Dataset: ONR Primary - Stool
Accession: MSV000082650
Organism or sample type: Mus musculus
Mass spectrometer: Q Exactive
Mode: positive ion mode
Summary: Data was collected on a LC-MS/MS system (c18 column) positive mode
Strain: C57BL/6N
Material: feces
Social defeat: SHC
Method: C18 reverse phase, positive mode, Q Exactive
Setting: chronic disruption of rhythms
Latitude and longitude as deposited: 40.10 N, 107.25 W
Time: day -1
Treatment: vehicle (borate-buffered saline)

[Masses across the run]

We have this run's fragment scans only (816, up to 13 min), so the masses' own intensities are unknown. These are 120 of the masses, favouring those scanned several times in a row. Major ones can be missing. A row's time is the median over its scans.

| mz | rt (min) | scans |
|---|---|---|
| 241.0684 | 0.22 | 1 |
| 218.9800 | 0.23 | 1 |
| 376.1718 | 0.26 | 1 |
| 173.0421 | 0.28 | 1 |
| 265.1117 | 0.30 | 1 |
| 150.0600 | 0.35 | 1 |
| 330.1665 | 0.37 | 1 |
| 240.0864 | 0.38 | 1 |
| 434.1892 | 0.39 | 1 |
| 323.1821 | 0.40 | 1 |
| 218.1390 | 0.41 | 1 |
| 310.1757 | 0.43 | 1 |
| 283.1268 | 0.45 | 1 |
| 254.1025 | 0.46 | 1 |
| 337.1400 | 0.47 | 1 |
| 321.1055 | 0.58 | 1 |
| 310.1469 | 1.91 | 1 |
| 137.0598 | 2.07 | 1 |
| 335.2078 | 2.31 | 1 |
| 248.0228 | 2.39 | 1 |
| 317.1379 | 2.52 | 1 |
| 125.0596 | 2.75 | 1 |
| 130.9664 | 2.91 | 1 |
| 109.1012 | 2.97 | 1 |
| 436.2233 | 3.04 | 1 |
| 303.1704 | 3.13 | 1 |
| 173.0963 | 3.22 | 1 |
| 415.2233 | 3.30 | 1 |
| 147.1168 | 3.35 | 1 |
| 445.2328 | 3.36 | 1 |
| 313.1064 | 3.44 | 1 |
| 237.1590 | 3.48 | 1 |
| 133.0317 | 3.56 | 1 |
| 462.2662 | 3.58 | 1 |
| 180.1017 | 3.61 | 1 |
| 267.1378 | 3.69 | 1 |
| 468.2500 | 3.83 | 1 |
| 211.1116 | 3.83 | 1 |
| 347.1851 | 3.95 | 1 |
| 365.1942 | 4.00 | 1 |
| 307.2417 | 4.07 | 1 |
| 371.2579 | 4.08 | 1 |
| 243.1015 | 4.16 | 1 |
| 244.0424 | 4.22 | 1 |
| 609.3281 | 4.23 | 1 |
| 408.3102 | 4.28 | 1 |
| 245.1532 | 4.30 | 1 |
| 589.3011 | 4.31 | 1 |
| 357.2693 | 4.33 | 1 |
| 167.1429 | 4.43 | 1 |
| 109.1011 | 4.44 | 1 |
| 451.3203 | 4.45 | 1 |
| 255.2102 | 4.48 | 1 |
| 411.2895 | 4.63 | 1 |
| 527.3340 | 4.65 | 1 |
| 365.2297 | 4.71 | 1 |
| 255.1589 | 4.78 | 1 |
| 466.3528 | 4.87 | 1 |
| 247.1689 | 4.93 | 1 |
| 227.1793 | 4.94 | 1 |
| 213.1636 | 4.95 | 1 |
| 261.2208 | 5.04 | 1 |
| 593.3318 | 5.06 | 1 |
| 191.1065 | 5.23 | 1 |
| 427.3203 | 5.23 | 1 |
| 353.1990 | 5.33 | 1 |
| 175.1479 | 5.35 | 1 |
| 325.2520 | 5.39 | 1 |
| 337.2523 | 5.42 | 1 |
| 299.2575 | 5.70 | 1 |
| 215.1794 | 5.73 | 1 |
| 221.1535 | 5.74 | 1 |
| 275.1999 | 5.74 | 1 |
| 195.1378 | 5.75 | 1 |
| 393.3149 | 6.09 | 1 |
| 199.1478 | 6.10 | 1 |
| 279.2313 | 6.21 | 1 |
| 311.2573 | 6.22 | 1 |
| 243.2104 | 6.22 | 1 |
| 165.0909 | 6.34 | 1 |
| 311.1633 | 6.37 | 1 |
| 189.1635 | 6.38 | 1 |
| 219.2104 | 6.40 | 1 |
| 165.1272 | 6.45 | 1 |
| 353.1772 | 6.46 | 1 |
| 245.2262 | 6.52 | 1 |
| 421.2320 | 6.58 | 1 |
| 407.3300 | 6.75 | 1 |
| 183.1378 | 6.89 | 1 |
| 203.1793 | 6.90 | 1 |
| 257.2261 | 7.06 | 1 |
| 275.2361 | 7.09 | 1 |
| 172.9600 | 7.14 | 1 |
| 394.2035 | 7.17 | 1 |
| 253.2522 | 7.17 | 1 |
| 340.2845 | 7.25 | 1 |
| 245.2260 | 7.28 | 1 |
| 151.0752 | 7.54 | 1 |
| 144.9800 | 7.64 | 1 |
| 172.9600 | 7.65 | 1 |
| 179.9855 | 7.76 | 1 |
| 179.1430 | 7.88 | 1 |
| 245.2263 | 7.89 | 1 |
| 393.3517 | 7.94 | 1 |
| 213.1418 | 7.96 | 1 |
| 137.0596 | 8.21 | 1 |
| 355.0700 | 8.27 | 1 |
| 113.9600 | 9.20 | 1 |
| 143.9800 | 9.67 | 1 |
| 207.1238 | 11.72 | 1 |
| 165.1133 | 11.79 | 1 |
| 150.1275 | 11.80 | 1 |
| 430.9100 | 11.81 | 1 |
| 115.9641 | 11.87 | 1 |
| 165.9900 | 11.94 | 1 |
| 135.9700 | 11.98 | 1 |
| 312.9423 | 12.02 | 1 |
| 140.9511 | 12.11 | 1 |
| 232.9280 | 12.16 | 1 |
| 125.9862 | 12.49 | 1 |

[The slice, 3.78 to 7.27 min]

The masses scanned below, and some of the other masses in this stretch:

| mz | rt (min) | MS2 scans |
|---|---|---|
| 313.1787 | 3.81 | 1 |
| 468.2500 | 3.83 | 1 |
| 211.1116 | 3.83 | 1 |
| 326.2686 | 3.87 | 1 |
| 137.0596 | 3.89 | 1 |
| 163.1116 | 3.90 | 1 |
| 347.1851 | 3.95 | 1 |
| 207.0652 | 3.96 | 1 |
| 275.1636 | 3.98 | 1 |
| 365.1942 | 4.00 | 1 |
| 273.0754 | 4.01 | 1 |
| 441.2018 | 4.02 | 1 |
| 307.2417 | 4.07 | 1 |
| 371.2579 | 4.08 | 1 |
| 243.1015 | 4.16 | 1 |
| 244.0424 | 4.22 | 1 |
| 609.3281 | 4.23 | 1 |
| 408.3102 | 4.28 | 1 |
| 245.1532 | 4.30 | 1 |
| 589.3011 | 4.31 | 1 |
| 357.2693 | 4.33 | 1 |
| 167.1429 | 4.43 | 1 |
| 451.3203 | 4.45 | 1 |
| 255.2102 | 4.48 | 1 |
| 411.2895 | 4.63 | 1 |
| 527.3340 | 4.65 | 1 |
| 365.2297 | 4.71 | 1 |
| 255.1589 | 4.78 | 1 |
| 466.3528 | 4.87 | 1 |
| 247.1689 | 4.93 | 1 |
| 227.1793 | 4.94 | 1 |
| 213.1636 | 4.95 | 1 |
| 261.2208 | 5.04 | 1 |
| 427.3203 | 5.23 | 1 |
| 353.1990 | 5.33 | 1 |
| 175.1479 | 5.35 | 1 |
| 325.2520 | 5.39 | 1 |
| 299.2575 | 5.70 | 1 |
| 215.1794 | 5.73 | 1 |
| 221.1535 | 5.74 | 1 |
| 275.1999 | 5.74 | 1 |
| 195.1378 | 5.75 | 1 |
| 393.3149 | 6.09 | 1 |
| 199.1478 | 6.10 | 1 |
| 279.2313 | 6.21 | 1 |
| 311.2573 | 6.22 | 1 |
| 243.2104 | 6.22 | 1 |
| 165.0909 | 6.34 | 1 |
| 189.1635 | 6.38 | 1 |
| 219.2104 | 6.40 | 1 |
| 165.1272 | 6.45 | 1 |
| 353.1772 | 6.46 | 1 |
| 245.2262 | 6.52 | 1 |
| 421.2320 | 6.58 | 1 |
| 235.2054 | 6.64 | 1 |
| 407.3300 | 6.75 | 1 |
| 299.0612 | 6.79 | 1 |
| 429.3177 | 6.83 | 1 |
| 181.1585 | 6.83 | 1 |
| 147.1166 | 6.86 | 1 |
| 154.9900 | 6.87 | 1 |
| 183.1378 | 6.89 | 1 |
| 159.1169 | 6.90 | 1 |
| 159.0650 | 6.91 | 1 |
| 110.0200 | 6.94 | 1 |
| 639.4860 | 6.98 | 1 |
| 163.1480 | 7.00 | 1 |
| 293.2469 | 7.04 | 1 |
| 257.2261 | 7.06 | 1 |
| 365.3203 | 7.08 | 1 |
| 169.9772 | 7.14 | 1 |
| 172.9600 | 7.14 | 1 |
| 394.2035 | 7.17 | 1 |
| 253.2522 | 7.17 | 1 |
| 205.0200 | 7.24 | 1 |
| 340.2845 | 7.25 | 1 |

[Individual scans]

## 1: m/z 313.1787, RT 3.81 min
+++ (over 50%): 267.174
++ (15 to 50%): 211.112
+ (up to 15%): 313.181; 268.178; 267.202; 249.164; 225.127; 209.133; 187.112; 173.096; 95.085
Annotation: The ion is C20H25O3+.
Candidates for C20H24O3 [M+H]+, with the chance of each: C=C(C)c1ccc2c(c1)C(=O)CC1C(C)(C(=O)O)CCCC21C (in silico) 0.06 | CC(C)c1ccc2c(c1)C(=O)C1OC(=O)C3(C)CCCC2(C)C13 (in silico) 0.04 | CCc1c(C)ccc2c1C(=O)CC1C3(C)CCCC21COC3=O 0.04 | CC(C)c1ccc2c(c1)C(=O)CC1C23CCC(OC3=O)C1(C)C 0.03 | other 0.83
Annotated peaks: 313.181 C20H25O3+ precursor | 267.174 C19H23O+ (CH2O2 lost) | 249.164 C19H21+ (CH2O2 + H2O lost) | 225.127 C16H17O+ (C4H8O2 lost) | 211.112 C15H15O+ | 209.133 C16H17+ | 187.112 C13H15O+ | 173.096 C12H13O+ | 95.085 C7H11+

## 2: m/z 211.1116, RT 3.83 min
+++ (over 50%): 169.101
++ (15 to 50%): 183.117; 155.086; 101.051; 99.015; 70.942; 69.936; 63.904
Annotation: The ion is C15H15O+.
Candidates for C15H14O [M+H]+, with the chance of each: 3-phenyl-2,3,3a,7a-tetrahydroinden-1-one, O=C1CC(c2ccccc2)C2C=CC=CC12 0.09 | 3,6-Dimethyl-9H-xanthene, Cc1ccc2c(c1)Oc1cc(C)ccc1C2 0.05 | 9-methyl-3,4-dihydro-1H-anthracen-2-one, Cc1c2c(cc3ccccc13)CCC(=O)C2 0.04 | other 0.82
Annotated peaks: 183.117 C14H15+ (CO lost) | 169.101 C13H13+ (C2H2O lost) | 155.086 C12H11+ (C3H4O lost)

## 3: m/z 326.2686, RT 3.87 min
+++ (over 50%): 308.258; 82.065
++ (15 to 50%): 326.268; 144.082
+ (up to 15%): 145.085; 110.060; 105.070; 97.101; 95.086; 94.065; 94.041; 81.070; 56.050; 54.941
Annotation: The ion is C19H36NO3+.
Annotated peaks: 326.268 C19H36NO3+ precursor | 308.258 C19H34NO2+ (H2O lost) | 144.082 C10H10N+ | 110.060 C6H8NO+ | 105.070 C8H9+ | 97.101 C7H13+ | 95.086 C7H11+ | 94.065 C6H8N+ | 82.065 C5H8N+ | 81.070 C6H9+ | 56.050 C3H6N+

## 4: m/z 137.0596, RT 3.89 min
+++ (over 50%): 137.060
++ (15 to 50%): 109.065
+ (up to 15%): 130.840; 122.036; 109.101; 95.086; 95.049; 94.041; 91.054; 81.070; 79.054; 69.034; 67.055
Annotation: The ion is C8H9O2+.
Annotated peaks: 137.060 C8H9O2+ precursor | 122.036 C7H6O2+• | 109.065 C7H9O+ (CO lost) | 95.049 C6H7O+ (C2H2O lost) | 91.054 C7H7+ (CH2O2 lost) | 81.070 C6H9+ (C2O2 lost) | 79.054 C6H7+ (C2H2O2 lost) | 69.034 C4H5O+ (C4H4O lost) | 67.055 C5H7+ (C3H2O2 lost)

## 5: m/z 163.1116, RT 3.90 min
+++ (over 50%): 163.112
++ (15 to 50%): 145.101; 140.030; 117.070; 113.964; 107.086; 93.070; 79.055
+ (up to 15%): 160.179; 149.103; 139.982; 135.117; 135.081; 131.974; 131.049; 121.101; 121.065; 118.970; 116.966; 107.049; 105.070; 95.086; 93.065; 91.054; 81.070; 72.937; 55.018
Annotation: The ion is C11H15O+.
Annotated peaks: 163.112 C11H15O+ precursor | 145.101 C11H13+ (H2O lost) | 135.117 C10H15+ (CO lost) | 135.081 C9H11O+ (C2H4 lost) | 121.101 C9H13+ (C2H2O lost) | 121.065 C8H9O+ (C3H6 lost) | 117.070 C9H9+ (C2H6O lost) | 107.086 C8H11+ (C3H4O lost) | 107.049 C7H7O+ (C4H8 lost) | 105.070 C8H9+ (C3H6O lost) | 95.086 C7H11+ (C4H4O lost) | 93.070 C7H9+ (C4H6O lost) | 91.054 C7H7+ (C4H8O lost) | 81.070 C6H9+ (C5H6O lost) | 79.055 C6H7+ (C5H8O lost) | 55.018 C3H3O+

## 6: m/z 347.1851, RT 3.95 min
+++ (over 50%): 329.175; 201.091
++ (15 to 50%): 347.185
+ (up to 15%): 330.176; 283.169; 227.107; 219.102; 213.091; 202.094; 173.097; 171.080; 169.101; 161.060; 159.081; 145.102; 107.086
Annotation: The ion is C20H27O5+. Likely class: Prenol lipids.
Annotated peaks: 347.185 C20H27O5+ precursor | 329.175 C20H25O4+ (H2O lost) | 283.169 C19H23O2+ (CH2O2 + H2O lost) | 227.107 C15H15O2+ | 219.102 C13H15O3+ | 213.091 C14H13O2+ | 201.091 C13H13O2+ | 161.060 C10H9O2+ | 159.081 C11H11O+ | 145.102 C11H13+

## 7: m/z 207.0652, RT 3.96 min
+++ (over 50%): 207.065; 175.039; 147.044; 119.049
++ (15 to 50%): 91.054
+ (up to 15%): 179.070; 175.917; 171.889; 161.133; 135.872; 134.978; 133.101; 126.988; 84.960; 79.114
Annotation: Putatively Sinapic acid (C11H12O5, [M+H-H2O]+): COc1cc(C=CC(=O)O)cc(OC)c1O. (Phenylpropanoids and polyketides > Cinnamic acids and derivatives).
Annotated peaks: 207.065 C11H11O4+ precursor | 179.070 C10H11O3+ (CO lost) | 175.039 C10H7O3+ (CH4O lost) | 147.044 C9H7O2+ coumaroyl acylium | 119.049 C8H7O+ (C3H4O3 lost) | 91.054 C7H7+ benzyl/tropylium

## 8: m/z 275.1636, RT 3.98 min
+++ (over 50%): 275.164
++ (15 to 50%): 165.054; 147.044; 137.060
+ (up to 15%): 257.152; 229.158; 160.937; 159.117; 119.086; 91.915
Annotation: The ion is C17H23O3+.
Annotated peaks: 275.164 C17H23O3+ precursor | 229.158 C16H21O+ (CH2O2 lost) | 165.054 C9H9O3+ | 159.117 C12H15+ | 147.044 C9H7O2+ | 137.060 C8H9O2+ | 119.086 C9H11+

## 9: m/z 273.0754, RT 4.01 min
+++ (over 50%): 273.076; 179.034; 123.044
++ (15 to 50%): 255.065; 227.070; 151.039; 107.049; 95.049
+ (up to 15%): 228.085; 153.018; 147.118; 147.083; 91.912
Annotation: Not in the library, but it fragments like Dihydrodaidzein (O=C1c2ccc(O)cc2OCC1c1ccc(O)cc1) offset by +15.9949 = +O. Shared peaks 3, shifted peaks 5. That gives C15H12O5 ([M+H]+). Suggests an extra oxygen (hydroxylated or oxidized form). The formula is firmer than the structure.
Annotated peaks: 273.076 C15H13O5+ precursor | 255.065 C15H11O4+ (H2O lost) | 227.070 C14H11O3+ (CH2O2 lost) | 179.034 C9H7O4+ (C6H6O lost) | 153.018 C7H5O4+ | 151.039 C8H7O3+ | 123.044 C7H7O2+ | 107.049 C7H7O+ | 95.049 C6H7O+

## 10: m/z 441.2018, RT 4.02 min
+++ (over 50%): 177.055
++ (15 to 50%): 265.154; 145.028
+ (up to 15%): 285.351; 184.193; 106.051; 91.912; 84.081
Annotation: Diferuloyl putrescine, COc1cc(C=CC(=O)NCCCCNC(=O)C=Cc2ccc(O)c(OC)c2)ccc1O; C24H28N2O6, [M+H]+. No standard was run. Likely class: Cinnamic acids and derivatives.
Candidates for C24H28N2O6 [M+H]+, with the chance of each: Diferuloyl putrescine, COc1cc(C=CC(=O)NCCCCNC(=O)C=Cc2ccc(O)c(OC)c2)ccc1O 0.92 | other 0.08
Annotated peaks: 265.154 C14H21N2O3+ from *NCCCCNC(=O)C=Cc1ccc(O)c(OC)c1 | 177.055 C10H9O3+ feruloyl acylium | 145.028 C9H5O2+ | 84.081 C5H10N+

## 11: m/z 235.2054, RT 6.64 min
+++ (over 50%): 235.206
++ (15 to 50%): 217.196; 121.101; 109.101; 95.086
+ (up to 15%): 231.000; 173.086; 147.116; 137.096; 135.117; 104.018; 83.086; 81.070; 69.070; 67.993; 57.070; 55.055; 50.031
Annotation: The ion is C16H27O+.
Candidates for C16H28O2 [M+H-H2O]+, with the chance of each: O=C1CCCCC=CCCCCCCCCCO1 0.44 | other 0.56
Annotated peaks: 235.206 C16H27O+ precursor | 217.196 C16H25+ (H2O lost) | 147.116 C11H15+ (C5H12O lost) | 137.096 C9H13O+ (C7H14 lost) | 135.117 C10H15+ | 121.101 C9H13+ | 109.101 C8H13+ | 95.086 C7H11+ | 83.086 C6H11+ | 81.070 C6H9+ | 69.070 C5H9+ | 57.070 C4H9+ | 55.055 C4H7+

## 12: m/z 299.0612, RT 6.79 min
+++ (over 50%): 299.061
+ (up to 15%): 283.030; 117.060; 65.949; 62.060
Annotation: Best ion formula, uncertain: C12H16N2O3PS+.

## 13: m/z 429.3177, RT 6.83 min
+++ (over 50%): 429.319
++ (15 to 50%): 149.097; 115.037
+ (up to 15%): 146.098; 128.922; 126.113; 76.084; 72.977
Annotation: The ion is C22H46NaO6+. This scan alone may not settle the call.
Annotated peaks: 429.319 C22H46NaO6+ precursor | 149.097 C10H13O+ | 115.037 C3H8NaO3+

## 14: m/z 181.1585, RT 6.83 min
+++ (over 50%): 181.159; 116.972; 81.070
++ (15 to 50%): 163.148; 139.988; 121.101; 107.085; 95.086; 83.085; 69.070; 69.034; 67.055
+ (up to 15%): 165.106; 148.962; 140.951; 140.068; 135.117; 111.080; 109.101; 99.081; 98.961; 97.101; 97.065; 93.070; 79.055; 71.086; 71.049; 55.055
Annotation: The ion is C12H21O+.
Annotated peaks: 181.159 C12H21O+ precursor | 163.148 C12H19+ (H2O lost) | 135.117 C10H15+ (C2H6O lost) | 121.101 C9H13+ (C3H8O lost) | 111.080 C7H11O+ (C5H10 lost) | 109.101 C8H13+ (C4H8O lost) | 107.085 C8H11+ (C4H10O lost) | 99.081 C6H11O+ (C6H10 lost) | 97.101 C7H13+ (C5H8O lost) | 97.065 C6H9O+ (C6H12 lost) | 95.086 C7H11+ (C5H10O lost) | 93.070 C7H9+ (C5H12O lost) | 83.085 C6H11+ (C6H10O lost) | 81.070 C6H9+ | 79.055 C6H7+ | 71.086 C5H11+ | 71.049 C4H7O+ | 69.070 C5H9+ | 69.034 C4H5O+ | 67.055 C5H7+ | 55.055 C4H7+

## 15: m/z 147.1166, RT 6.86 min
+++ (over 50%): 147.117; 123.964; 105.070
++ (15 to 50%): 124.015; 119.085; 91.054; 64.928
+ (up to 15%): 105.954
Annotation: Best ion formula, uncertain: C11H15+.
Annotated peaks: 147.117 C11H15+ precursor | 119.085 C9H11+ (C2H4 lost) | 105.070 C8H9+ (C3H6 lost) | 91.054 C7H7+ (C4H8 lost)

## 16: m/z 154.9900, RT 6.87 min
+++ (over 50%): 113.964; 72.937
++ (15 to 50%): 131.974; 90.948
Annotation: Reads as inorganic or metal-containing ion.

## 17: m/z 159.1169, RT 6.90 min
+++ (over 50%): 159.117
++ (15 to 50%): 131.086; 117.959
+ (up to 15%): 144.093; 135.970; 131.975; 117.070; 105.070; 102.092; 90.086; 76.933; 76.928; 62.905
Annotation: The ion is C12H15+. This scan alone may not settle the call.

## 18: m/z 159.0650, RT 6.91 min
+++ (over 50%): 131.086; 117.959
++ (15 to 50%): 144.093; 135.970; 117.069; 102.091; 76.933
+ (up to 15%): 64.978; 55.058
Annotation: Reads as inorganic or metal-containing ion. This scan alone may not settle the call.

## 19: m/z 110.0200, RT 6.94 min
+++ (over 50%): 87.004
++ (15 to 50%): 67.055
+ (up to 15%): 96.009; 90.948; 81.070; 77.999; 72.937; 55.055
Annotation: Not annotated.

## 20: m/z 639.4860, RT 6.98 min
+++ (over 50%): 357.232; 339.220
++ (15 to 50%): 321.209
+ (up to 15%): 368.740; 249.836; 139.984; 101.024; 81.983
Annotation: Formula candidates: C36H68N2O5P+ 0.14.

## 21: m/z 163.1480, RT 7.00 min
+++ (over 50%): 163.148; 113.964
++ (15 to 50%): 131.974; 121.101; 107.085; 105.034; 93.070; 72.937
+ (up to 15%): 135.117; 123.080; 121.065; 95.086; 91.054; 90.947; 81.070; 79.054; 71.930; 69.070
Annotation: The ion is C12H19+. This scan alone may not settle the call.

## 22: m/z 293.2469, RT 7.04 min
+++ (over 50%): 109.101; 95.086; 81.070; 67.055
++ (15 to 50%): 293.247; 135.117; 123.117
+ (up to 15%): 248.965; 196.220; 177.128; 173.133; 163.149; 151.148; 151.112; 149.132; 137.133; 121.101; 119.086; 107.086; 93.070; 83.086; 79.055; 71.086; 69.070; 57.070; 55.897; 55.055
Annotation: Probably FA 18:3 methyl ester, C19H32O2, as [M+H]+.
Annotated peaks: 293.247 C19H33O2+ precursor | 177.128 C12H17O+ | 163.149 C12H19+ | 151.148 C11H19+ | 151.112 C10H15O+ | 149.132 C11H17+ | 137.133 C10H17+ | 135.117 C10H15+ | 123.117 C9H15+ | 121.101 C9H13+ | 119.086 C9H11+ | 109.101 C8H13+ | 107.086 C8H11+ | 95.086 C7H11+ | 93.070 C7H9+ | 83.086 C6H11+ | 81.070 C6H9+ | 79.055 C6H7+ | 69.070 C5H9+ | 67.055 C5H7+ | 55.055 C4H7+

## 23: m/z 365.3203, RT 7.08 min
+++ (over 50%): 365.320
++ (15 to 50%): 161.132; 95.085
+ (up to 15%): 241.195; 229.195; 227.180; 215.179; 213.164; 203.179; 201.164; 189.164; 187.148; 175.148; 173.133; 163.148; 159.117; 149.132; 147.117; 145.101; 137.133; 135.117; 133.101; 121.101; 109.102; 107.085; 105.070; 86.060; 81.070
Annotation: Best ion formula, uncertain: C27H41+.
Annotated peaks: 365.320 C27H41+ precursor | 241.195 C18H25+ | 229.195 C17H25+ | 227.180 C17H23+ | 215.179 C16H23+ | 213.164 C16H21+ | 203.179 C15H23+ | 201.164 C15H21+ | 189.164 C14H21+ | 187.148 C14H19+ | 175.148 C13H19+ | 173.133 C13H17+ | 163.148 C12H19+ | 161.132 C12H17+ | 159.117 C12H15+ | 149.132 C11H17+ | 147.117 C11H15+ | 145.101 C11H13+ | 137.133 C10H17+ | 135.117 C10H15+ | 133.101 C10H13+ | 121.101 C9H13+ | 109.102 C8H13+ | 107.085 C8H11+ | 105.070 C8H9+ | 95.085 C7H11+ | 81.070 C6H9+

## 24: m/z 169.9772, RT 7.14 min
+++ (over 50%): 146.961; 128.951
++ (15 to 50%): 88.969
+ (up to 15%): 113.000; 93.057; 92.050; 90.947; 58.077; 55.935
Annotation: Reads as inorganic or metal-containing ion.

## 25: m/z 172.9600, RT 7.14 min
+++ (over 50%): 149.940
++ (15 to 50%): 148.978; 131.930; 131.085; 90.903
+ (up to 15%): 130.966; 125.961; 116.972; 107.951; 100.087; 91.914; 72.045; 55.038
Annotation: Reads as inorganic or metal-containing ion.

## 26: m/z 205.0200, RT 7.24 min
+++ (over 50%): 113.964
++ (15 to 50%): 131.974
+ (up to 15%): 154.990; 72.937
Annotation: Reads as inorganic or metal-containing ion.

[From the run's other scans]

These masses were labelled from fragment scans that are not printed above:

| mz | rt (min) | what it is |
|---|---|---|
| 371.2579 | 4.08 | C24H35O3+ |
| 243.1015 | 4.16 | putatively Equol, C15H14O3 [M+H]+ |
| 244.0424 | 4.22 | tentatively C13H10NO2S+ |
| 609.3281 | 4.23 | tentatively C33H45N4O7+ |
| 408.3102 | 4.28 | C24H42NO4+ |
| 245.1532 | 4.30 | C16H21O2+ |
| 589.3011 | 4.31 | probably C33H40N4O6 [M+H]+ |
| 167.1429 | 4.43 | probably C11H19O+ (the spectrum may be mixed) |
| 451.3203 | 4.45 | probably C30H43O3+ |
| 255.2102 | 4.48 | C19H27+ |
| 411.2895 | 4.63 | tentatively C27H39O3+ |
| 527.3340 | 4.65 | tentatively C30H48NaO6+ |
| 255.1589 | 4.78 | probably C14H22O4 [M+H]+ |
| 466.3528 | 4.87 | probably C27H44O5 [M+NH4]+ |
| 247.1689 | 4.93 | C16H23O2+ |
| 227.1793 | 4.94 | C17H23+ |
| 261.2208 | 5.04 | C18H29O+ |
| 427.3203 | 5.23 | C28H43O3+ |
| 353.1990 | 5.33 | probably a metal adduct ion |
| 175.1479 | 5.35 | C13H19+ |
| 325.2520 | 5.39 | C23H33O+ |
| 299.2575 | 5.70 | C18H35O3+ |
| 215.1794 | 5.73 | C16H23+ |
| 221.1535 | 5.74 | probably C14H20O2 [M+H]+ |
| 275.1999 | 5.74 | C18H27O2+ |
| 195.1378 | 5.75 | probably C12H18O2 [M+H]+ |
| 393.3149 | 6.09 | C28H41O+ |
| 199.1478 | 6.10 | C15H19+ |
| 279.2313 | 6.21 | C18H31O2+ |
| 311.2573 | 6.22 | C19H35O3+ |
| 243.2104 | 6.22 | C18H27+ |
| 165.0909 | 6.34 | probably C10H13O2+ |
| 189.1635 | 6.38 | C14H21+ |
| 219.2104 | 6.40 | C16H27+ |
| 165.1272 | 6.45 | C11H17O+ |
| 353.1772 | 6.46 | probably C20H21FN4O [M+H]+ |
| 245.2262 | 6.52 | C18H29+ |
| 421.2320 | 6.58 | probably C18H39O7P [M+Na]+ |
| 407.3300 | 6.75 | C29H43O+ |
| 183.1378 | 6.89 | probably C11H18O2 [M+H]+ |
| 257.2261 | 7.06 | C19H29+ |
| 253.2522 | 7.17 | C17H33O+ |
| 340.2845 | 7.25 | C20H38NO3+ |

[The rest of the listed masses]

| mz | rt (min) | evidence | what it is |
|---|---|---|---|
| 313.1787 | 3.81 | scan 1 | C20H25O3+ |
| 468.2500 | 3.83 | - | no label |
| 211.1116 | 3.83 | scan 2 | C15H15O+ |
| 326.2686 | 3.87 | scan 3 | C19H36NO3+ |
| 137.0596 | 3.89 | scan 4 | C8H9O2+ |
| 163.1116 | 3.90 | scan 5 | C11H15O+ |
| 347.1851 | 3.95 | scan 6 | C20H27O5+ |
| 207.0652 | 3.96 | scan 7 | putatively Sinapic acid, C11H12O5 [M+H-H2O]+ |
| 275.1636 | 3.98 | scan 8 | C17H23O3+ |
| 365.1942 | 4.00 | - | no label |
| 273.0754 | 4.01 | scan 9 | probably C15H12O5 [M+H]+ |
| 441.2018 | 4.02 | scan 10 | Diferuloyl putrescine, C24H28N2O6 [M+H]+ |
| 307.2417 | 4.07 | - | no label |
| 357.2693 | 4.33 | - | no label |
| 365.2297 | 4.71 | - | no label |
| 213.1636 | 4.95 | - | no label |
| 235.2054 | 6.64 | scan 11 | C16H27O+ |
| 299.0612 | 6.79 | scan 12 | tentatively C12H16N2O3PS+ |
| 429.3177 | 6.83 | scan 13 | probably C22H46NaO6+ |
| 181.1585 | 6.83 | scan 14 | C12H21O+ |
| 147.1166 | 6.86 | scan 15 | tentatively C11H15+ |
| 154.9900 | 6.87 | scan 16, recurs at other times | probably an inorganic or metal-containing ion (perhaps background, or a peak's tail) |
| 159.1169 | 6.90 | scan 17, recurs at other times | probably C12H15+ (perhaps background, or a peak's tail) |
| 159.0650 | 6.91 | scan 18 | probably an inorganic or metal-containing ion |
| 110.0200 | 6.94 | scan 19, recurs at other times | no label (perhaps background, or a peak's tail) |
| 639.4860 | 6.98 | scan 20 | no label |
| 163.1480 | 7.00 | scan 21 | probably C12H19+ |
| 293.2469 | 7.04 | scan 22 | likely FA 18:3 methyl ester, C19H32O2 [M+H]+ |
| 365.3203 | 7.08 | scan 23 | tentatively C27H41+ |
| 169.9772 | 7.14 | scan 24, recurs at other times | probably an inorganic or metal-containing ion (perhaps background, or a peak's tail) |
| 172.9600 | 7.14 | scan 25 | probably an inorganic or metal-containing ion |
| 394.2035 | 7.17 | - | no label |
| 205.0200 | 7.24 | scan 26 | probably an inorganic or metal-containing ion |